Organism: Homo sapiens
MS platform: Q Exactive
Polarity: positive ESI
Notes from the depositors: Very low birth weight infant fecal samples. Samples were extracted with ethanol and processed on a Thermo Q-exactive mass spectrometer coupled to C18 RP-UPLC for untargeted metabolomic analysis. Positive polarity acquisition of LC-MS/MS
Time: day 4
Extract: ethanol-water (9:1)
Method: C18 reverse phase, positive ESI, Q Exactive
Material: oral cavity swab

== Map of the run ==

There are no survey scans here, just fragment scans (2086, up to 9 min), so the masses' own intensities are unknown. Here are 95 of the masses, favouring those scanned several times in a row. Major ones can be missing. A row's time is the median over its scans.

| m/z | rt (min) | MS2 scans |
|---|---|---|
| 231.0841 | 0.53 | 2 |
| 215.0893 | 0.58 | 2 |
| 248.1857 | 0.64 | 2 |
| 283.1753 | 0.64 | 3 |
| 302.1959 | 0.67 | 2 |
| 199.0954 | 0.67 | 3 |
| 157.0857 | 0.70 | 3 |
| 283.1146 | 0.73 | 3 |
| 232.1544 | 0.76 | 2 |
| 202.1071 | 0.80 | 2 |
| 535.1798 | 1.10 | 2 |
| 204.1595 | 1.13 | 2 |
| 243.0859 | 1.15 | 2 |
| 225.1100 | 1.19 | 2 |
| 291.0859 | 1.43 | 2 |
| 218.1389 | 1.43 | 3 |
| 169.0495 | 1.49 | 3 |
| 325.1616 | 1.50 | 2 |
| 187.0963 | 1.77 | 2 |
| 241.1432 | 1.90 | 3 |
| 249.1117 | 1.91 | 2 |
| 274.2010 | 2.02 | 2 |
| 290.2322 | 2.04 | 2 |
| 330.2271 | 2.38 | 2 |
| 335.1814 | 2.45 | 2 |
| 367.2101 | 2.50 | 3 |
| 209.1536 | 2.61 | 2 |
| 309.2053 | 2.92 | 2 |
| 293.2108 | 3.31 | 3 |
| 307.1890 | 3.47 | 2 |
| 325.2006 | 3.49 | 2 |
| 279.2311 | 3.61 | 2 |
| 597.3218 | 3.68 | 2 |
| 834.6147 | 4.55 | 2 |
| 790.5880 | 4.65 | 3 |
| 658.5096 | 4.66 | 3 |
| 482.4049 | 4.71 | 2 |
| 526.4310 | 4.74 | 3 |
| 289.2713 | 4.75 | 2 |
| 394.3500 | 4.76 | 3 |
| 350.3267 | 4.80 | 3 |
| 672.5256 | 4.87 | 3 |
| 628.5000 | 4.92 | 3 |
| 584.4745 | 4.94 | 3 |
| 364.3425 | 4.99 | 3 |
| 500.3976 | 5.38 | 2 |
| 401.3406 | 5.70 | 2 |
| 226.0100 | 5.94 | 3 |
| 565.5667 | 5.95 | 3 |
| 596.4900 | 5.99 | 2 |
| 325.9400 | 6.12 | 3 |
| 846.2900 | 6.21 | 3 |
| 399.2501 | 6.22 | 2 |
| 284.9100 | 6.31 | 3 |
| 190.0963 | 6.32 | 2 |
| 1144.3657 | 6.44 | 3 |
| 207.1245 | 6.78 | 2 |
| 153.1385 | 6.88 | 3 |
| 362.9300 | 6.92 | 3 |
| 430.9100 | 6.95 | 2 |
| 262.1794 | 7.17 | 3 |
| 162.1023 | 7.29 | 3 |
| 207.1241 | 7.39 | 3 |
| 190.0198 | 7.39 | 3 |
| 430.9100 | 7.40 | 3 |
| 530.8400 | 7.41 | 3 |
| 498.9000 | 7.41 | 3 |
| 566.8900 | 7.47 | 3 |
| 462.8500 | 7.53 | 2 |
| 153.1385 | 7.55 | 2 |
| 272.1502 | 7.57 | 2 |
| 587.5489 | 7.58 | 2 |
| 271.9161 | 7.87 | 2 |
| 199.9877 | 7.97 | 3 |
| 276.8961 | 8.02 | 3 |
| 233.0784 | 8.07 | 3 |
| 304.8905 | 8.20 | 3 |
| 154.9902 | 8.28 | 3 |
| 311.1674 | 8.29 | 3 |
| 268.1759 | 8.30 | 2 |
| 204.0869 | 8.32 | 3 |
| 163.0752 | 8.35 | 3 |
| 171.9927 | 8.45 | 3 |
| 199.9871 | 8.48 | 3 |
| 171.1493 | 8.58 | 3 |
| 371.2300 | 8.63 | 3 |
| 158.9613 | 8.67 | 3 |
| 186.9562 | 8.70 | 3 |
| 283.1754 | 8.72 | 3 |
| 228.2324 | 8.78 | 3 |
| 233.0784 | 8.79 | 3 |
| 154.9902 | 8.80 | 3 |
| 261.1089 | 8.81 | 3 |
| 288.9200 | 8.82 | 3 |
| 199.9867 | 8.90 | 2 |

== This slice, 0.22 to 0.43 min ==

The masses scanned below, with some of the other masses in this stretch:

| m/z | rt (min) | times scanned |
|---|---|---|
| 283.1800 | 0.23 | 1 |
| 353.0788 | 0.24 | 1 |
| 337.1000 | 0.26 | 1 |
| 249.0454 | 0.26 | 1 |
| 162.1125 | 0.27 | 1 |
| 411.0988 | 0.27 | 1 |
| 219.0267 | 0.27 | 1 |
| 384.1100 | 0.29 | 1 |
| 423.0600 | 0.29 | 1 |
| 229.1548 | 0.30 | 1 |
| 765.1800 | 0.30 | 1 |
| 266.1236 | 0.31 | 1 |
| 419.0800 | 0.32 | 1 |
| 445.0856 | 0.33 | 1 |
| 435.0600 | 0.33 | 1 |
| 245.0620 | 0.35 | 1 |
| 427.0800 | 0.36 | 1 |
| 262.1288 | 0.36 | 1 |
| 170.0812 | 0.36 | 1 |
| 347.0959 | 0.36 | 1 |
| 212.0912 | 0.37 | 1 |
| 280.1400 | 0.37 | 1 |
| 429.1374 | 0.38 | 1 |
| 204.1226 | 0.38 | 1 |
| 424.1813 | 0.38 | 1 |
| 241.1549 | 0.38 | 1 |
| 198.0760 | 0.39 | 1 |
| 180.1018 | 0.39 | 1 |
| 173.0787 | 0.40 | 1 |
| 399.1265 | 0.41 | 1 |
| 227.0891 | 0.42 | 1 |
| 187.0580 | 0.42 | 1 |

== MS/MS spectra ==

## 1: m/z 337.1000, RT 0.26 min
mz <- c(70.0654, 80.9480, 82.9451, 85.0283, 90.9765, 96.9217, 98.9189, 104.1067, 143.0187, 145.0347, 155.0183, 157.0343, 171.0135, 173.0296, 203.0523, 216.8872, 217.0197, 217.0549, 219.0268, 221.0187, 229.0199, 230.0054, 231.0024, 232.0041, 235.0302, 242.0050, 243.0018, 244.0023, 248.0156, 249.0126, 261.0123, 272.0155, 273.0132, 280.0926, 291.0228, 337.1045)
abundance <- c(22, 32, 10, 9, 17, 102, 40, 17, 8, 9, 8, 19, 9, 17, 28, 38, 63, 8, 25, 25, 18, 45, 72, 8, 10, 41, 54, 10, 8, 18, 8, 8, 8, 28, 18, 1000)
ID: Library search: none. No confident formula. By mass alone: 104.1067 C5H14NO+, 85.0283 C4H5O2+, 70.0654 C4H8N+.

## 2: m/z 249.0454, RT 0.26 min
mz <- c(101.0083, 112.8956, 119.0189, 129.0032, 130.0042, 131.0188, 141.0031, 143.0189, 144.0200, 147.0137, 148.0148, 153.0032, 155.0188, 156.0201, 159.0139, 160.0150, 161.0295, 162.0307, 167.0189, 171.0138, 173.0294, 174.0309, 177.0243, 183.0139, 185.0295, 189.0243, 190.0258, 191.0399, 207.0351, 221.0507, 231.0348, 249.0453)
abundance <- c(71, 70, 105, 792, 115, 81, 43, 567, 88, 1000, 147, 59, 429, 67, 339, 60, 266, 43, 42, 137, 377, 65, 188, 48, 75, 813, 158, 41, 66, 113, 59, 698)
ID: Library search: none. No confident formula. Losses from the precursor: CO to 221.0507, C2H4O2 to 189.0243.

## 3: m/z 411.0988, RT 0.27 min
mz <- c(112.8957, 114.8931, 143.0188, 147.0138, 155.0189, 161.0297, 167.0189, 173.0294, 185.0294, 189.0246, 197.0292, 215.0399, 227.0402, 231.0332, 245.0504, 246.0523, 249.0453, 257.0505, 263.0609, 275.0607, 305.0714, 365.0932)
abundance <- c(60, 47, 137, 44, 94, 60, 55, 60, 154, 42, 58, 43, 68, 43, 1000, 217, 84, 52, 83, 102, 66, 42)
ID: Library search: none. Formula candidates: C12H19N4O12+, score 0.38.

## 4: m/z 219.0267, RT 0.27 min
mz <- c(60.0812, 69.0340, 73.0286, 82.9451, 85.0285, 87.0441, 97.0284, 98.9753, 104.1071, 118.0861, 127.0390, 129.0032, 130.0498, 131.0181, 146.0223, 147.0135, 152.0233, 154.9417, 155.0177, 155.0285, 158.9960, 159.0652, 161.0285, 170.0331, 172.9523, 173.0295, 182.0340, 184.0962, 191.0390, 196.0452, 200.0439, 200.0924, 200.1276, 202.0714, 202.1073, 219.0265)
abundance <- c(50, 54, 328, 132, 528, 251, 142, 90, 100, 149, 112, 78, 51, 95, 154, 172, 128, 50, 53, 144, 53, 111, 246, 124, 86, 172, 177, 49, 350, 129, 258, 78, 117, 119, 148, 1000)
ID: Tentative composition C6H12KO6+. A better scan would help confirm this.

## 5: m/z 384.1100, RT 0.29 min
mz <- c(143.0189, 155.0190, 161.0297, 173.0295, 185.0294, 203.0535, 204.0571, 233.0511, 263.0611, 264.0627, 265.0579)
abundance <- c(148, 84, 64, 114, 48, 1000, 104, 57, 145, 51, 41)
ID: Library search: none. Formula candidates: C17H22NO7S+, score 0.47.

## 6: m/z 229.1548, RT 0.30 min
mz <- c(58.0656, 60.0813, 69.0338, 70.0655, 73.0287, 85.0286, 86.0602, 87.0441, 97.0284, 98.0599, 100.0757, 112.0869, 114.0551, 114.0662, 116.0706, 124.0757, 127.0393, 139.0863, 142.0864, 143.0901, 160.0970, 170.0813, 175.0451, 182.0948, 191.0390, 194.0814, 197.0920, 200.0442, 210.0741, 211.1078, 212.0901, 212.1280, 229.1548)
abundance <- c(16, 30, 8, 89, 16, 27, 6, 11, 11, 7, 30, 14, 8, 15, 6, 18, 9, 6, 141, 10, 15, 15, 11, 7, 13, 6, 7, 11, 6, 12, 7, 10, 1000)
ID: [M]+ of C11H21N2O3; best candidate, uncertain: Tmap, CC(C(=O)N1CCCC1C(=O)[O-])[N+](C)(C)C.
Chance of each structure for C11H20N2O3 [M]+: Tmap, CC(C(=O)N1CCCC1C(=O)[O-])[N+](C)(C)C (0.66) | not listed (0.34)
Peak assignments: 229.1548 C11H21N2O3+ (precursor) | 212.1280 C11H18NO3+ loss of NH3 | 170.0813 C8H12NO3+ loss of C3H9N | 160.0970 C7H14NO3+ loss of C4H7N | 142.0864 C7H12NO2+ loss of C4H9NO | 139.0863 C7H11N2O+ loss of C4H10O2 | 127.0393 C6H7O3+ | 124.0757 C7H10NO+ | 116.0706 C5H10NO2+ | 114.0551 C5H8NO2+ | 100.0757 C5H10NO+ | 98.0599 C5H8NO+ | 97.0284 C5H5O2+ | 87.0441 C4H7O2+ | 86.0602 C4H8NO+ | 85.0286 C4H5O2+ | 73.0287 C3H5O2+ | 70.0655 C4H8N+ | 69.0338 C4H5O+ | 60.0813 C3H10N+ | 58.0656 C3H8N+

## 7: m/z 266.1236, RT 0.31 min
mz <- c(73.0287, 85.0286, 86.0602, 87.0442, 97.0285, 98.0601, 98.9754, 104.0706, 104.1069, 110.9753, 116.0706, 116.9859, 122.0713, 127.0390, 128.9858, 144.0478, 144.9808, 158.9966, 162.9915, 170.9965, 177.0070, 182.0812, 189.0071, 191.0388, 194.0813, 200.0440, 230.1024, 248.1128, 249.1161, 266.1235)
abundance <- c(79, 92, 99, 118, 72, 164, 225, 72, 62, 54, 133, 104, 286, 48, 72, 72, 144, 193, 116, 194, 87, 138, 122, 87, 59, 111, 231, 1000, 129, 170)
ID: Tentative composition C10H20NO7+. A better scan would help confirm this.
Peak assignments: 266.1235 C10H20NO7+ (precursor) | 248.1128 C10H18NO6+ loss of H2O | 230.1024 C10H16NO5+ loss of 2 H2O | 194.0813 C10H12NO3+ | 182.0812 C9H12NO3+ | 127.0390 C6H7O3+ | 116.0706 C5H10NO2+ | 104.1069 C5H14NO+ | 104.0706 C4H10NO2+ | 98.0601 C5H8NO+ | 97.0285 C5H5O2+ | 87.0442 C4H7O2+ | 86.0602 C4H8NO+ | 85.0286 C4H5O2+ | 73.0287 C3H5O2+

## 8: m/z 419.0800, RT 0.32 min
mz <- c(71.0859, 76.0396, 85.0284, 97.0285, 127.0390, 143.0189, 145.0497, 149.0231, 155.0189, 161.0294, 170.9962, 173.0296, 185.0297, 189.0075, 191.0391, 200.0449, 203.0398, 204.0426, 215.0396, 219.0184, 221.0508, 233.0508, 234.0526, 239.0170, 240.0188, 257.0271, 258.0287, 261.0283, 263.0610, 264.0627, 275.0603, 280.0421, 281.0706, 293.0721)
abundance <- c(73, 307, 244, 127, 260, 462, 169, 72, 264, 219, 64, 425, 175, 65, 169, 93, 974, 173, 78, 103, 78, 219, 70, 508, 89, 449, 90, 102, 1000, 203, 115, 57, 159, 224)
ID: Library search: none. No confident formula. Losses from the precursor: C6H10O5 to 257.0271, C6H12O6 to 239.0170. By mass alone: 85.0284 C4H5O2+, 76.0396 C2H6NO2+, 71.0859 C5H11+.

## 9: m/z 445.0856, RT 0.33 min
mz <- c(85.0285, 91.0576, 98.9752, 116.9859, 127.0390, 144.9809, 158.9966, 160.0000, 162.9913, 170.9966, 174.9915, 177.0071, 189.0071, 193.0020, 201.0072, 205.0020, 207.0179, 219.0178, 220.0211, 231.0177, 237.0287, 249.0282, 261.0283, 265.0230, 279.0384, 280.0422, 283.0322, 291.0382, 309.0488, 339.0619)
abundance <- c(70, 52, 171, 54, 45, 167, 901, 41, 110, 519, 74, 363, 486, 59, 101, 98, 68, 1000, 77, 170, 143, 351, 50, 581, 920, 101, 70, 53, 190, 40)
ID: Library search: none. Formula candidates: C11H27O14P2+, score 0.10. Losses from the precursor: C6H12O6 to 265.0230. By mass alone: 85.0285 C4H5O2+.

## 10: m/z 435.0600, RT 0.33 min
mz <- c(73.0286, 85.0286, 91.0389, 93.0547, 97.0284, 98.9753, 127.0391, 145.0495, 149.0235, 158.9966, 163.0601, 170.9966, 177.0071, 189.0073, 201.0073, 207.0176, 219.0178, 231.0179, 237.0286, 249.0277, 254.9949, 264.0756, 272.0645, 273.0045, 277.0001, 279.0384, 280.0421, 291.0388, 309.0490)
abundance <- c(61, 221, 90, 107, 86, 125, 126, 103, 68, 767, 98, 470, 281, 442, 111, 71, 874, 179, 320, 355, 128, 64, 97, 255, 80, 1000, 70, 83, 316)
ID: Reads as metal adduct ion.

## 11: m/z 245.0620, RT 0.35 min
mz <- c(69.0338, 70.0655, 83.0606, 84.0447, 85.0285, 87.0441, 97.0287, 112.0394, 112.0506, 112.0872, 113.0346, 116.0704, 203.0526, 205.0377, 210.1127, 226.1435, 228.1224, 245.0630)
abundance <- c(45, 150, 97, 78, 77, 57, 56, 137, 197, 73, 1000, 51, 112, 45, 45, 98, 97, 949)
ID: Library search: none. No confident formula. Losses from the precursor: C2H2O to 203.0526. By mass alone: 87.0441 C4H7O2+, 85.0285 C4H5O2+.

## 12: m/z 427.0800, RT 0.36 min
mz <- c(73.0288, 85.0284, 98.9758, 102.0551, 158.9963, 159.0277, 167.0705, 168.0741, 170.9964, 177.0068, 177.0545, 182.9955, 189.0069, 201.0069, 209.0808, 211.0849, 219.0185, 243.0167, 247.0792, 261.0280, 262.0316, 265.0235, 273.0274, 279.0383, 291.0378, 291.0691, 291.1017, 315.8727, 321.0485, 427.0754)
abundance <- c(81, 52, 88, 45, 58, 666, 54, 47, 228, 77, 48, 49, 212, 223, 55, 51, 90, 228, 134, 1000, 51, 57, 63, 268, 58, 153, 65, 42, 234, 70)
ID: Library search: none. No confident formula. By mass alone: 85.0284 C4H5O2+, 73.0288 C3H5O2+.

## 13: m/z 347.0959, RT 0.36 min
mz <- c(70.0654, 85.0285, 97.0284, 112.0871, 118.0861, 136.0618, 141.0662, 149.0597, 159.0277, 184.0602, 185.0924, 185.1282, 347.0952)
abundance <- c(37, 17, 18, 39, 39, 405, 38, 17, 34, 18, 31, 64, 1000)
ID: Tentative composition C12H20NaO10+. A better scan would help confirm this.

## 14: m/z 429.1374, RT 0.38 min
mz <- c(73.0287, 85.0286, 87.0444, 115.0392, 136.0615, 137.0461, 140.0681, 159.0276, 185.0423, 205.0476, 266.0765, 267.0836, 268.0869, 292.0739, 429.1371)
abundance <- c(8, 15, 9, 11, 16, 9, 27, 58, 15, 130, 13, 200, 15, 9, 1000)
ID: [M+Na]+ of C17H26O11; a weak lead is COc1cc(C(O)C(O)CO)cc(OC)c1OC1OC(CO)C(O)C(O)C1O or something close to it.
Peak assignments: 429.1371 C17H26NaO11+ (precursor) | 267.0836 C11H16NaO6+ | 205.0476 C9H10NaO4+ | 185.0423 C6H10NaO5+ | 115.0392 C5H7O3+ | 87.0444 C4H7O2+ | 85.0286 C4H5O2+ | 73.0287 C3H5O2+

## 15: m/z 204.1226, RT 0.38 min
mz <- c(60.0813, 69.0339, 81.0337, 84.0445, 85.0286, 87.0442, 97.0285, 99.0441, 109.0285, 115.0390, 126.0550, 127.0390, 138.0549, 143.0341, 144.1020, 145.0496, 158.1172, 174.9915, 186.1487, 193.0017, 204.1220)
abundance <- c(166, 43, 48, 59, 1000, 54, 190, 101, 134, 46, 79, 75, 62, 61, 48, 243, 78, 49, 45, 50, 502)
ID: Composition C9H18NO4+; not identified further. A better scan would help confirm this.
Peak assignments: 204.1220 C9H18NO4+ (precursor) | 158.1172 C8H16NO2+ loss of CH2O2 | 145.0496 C6H9O4+ loss of C3H9N | 144.1020 C7H14NO2+ loss of C2H4O2 | 138.0549 C7H8NO2+ | 127.0390 C6H7O3+ | 126.0550 C6H8NO2+ | 115.0390 C5H7O3+ loss of C4H11NO | 109.0285 C6H5O2+ | 99.0441 C5H7O2+ | 97.0285 C5H5O2+ | 87.0442 C4H7O2+ | 85.0286 C4H5O2+ | 84.0445 C4H6NO+ | 81.0337 C5H5O+ | 69.0339 C4H5O+ | 60.0813 C3H10N+

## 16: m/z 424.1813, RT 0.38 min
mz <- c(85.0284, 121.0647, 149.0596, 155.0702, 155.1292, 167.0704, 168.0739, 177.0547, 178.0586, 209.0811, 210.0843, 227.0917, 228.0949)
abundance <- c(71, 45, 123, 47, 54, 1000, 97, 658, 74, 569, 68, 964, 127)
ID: Elutes with scan 14, and together they fit one molecule, C17H26O11, as [M+Na]+ there and [M+NH4]+ here. That would make the ion C17H30NO11+.
Chance of each structure for C17H26O11 [M+NH4]+: COc1cc(C(O)C(O)CO)cc(OC)c1OC1OC(CO)C(O)C(O)C1O (0.15) | COc1cc(C(O)C(CO)OC2OC(CO)C(O)C(O)C2O)cc(OC)c1O (0.13) | COc1cc(C(OC2OC(CO)C(O)C(O)C2O)C(O)CO)cc(OC)c1O (0.12) | COc1cc(C(O)C(O)COC2OC(CO)C(O)C(O)C2O)cc(OC)c1O (0.03) | not listed (0.57)
Peak assignments: 227.0917 C11H15O5+ | 209.0811 C11H13O4+ | 177.0547 C10H9O3+ | 167.0704 C9H11O3+ | 155.0702 C8H11O3+ | 149.0596 C9H9O2+ | 121.0647 C8H9O+ | 85.0284 C4H5O2+

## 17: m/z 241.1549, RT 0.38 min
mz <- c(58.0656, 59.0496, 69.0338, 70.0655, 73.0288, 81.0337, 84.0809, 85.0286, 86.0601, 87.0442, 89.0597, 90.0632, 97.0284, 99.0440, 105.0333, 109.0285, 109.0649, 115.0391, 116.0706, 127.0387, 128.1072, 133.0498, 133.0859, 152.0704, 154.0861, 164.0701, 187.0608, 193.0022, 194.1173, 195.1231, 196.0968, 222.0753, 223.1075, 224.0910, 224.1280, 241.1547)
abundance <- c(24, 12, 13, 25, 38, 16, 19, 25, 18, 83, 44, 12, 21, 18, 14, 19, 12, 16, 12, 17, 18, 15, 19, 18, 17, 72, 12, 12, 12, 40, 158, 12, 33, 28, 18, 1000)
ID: Tentative composition C12H21N2O3+.
Peak assignments: 241.1547 C12H21N2O3+ (precursor) | 224.1280 C12H18NO3+ loss of NH3 | 196.0968 C10H14NO3+ loss of C2H7N | 194.1173 C11H16NO2+ loss of CH5NO | 164.0701 C9H10NO2+ | 154.0861 C8H12NO2+ loss of C4H9NO | 152.0704 C8H10NO2+ loss of C4H11NO | 128.1072 C7H14NO+ | 127.0387 C6H7O3+ | 116.0706 C5H10NO2+ | 115.0391 C5H7O3+ | 109.0649 C7H9O+ | 109.0285 C6H5O2+ | 105.0333 C7H5O+ | 99.0440 C5H7O2+ | 97.0284 C5H5O2+ | 87.0442 C4H7O2+ | 86.0601 C4H8NO+ | 85.0286 C4H5O2+ | 84.0809 C5H10N+ | 81.0337 C5H5O+ | 73.0288 C3H5O2+ | 70.0655 C4H8N+ | 69.0338 C4H5O+ | 59.0496 C3H7O+ | 58.0656 C3H8N+

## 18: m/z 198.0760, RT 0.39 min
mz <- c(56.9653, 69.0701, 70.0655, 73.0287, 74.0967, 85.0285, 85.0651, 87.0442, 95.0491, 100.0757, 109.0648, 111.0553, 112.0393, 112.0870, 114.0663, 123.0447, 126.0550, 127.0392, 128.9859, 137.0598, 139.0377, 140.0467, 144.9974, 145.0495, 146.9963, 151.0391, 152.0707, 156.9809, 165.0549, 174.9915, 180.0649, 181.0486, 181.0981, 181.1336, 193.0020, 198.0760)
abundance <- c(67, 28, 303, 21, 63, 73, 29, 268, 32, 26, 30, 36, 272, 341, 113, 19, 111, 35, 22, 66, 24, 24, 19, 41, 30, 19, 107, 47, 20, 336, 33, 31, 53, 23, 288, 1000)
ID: Probably not a sample metabolite as such: calcium adduct ion, CaC3H16N3O4+.

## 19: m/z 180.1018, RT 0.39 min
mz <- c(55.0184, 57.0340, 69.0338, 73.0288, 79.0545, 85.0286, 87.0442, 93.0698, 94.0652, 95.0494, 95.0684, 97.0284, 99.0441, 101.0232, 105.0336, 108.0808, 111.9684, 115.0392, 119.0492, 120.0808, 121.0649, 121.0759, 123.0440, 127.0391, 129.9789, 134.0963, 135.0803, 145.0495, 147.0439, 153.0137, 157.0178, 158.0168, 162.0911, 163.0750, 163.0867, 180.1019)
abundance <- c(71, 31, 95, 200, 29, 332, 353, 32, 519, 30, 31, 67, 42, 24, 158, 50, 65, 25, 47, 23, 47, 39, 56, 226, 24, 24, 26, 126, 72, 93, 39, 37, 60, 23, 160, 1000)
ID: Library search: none. Formula candidates: C10H14NO2+, score 0.82. If right, neutral C10H13NO2, [M+H]+. Under C10H14NO2+: assigned ions: 163.0750 C10H11O2+, 162.0911 C10H12NO+, 135.0803 C9H11O+, 134.0963 C9H12N+, 123.0440 C7H7O2+, 121.0649 C8H9O+, 120.0808 C8H10N+, 119.0492 C8H7O+, 108.0808 C7H10N+, 105.0336 C7H5O+, 99.0441 C5H7O2+, 97.0284 C5H5O2+, 95.0494 C6H7O+, 94.0652 C6H8N+, 93.0698 C7H9+, 87.0442 C4H7O2+, 85.0286 C4H5O2+, 79.0545 C6H7+, 73.0288 C3H5O2+, 69.0338 C4H5O+, 57.0340 C3H5O+, 55.0184 C3H3O+. Losses from the precursor: H2O to 162.0911.

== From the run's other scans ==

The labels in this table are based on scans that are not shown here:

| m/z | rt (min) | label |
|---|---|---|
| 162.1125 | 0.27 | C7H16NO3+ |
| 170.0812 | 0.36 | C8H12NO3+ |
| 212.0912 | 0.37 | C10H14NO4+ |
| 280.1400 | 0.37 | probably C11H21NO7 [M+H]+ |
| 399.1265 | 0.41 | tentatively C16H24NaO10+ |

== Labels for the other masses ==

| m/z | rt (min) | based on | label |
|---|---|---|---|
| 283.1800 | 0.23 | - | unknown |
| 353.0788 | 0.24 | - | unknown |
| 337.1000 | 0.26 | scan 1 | unknown |
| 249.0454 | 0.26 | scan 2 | unknown |
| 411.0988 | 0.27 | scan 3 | unknown |
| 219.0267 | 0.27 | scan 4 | tentatively C6H12KO6+ |
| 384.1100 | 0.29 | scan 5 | unknown |
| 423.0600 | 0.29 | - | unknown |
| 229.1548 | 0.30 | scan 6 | tentatively Tmap, C11H21N2O3 [M]+ |
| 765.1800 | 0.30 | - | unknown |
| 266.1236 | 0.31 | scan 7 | tentatively C10H20NO7+ |
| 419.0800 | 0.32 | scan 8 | unknown |
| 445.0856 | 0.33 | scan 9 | unknown |
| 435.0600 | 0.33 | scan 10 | probably a metal adduct ion |
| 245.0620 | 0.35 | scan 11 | unknown |
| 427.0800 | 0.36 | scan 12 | unknown |
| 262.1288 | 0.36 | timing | probably [M+H-H2O]+ of the molecule that gives 280.1400 (C11H21NO7) |
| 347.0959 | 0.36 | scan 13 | tentatively C12H20NaO10+ |
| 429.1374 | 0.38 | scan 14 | tentatively COc1cc(C(O)C(O)CO)cc(OC)c1OC1OC(CO)C(O)C(O)C1O or an isomer, C17H26O11 [M+Na]+ |
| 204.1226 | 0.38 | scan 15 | probably C9H18NO4+ |
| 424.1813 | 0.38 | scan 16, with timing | probably [M+NH4]+ of the molecule that gives 429.1374 (C17H26O11) |
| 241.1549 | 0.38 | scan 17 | tentatively C12H21N2O3+ |
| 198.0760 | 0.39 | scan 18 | probably a calcium adduct ion |
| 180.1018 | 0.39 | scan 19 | unknown |
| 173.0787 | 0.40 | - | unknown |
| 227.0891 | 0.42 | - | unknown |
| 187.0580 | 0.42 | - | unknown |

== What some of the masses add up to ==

- At 0.37 min, 2 masses probably come from one molecule, C11H21NO7: 280.1400 [M+H]+ and 262.1288 [M+H-H2O]+.
- At 0.38 min, 2 masses probably come from one molecule, tentatively COc1cc(C(O)C(O)CO)cc(OC)c1OC1OC(CO)C(O)C(O)C1O or an isomer (C17H26O11): 429.1374 [M+Na]+ and 424.1813 [M+NH4]+.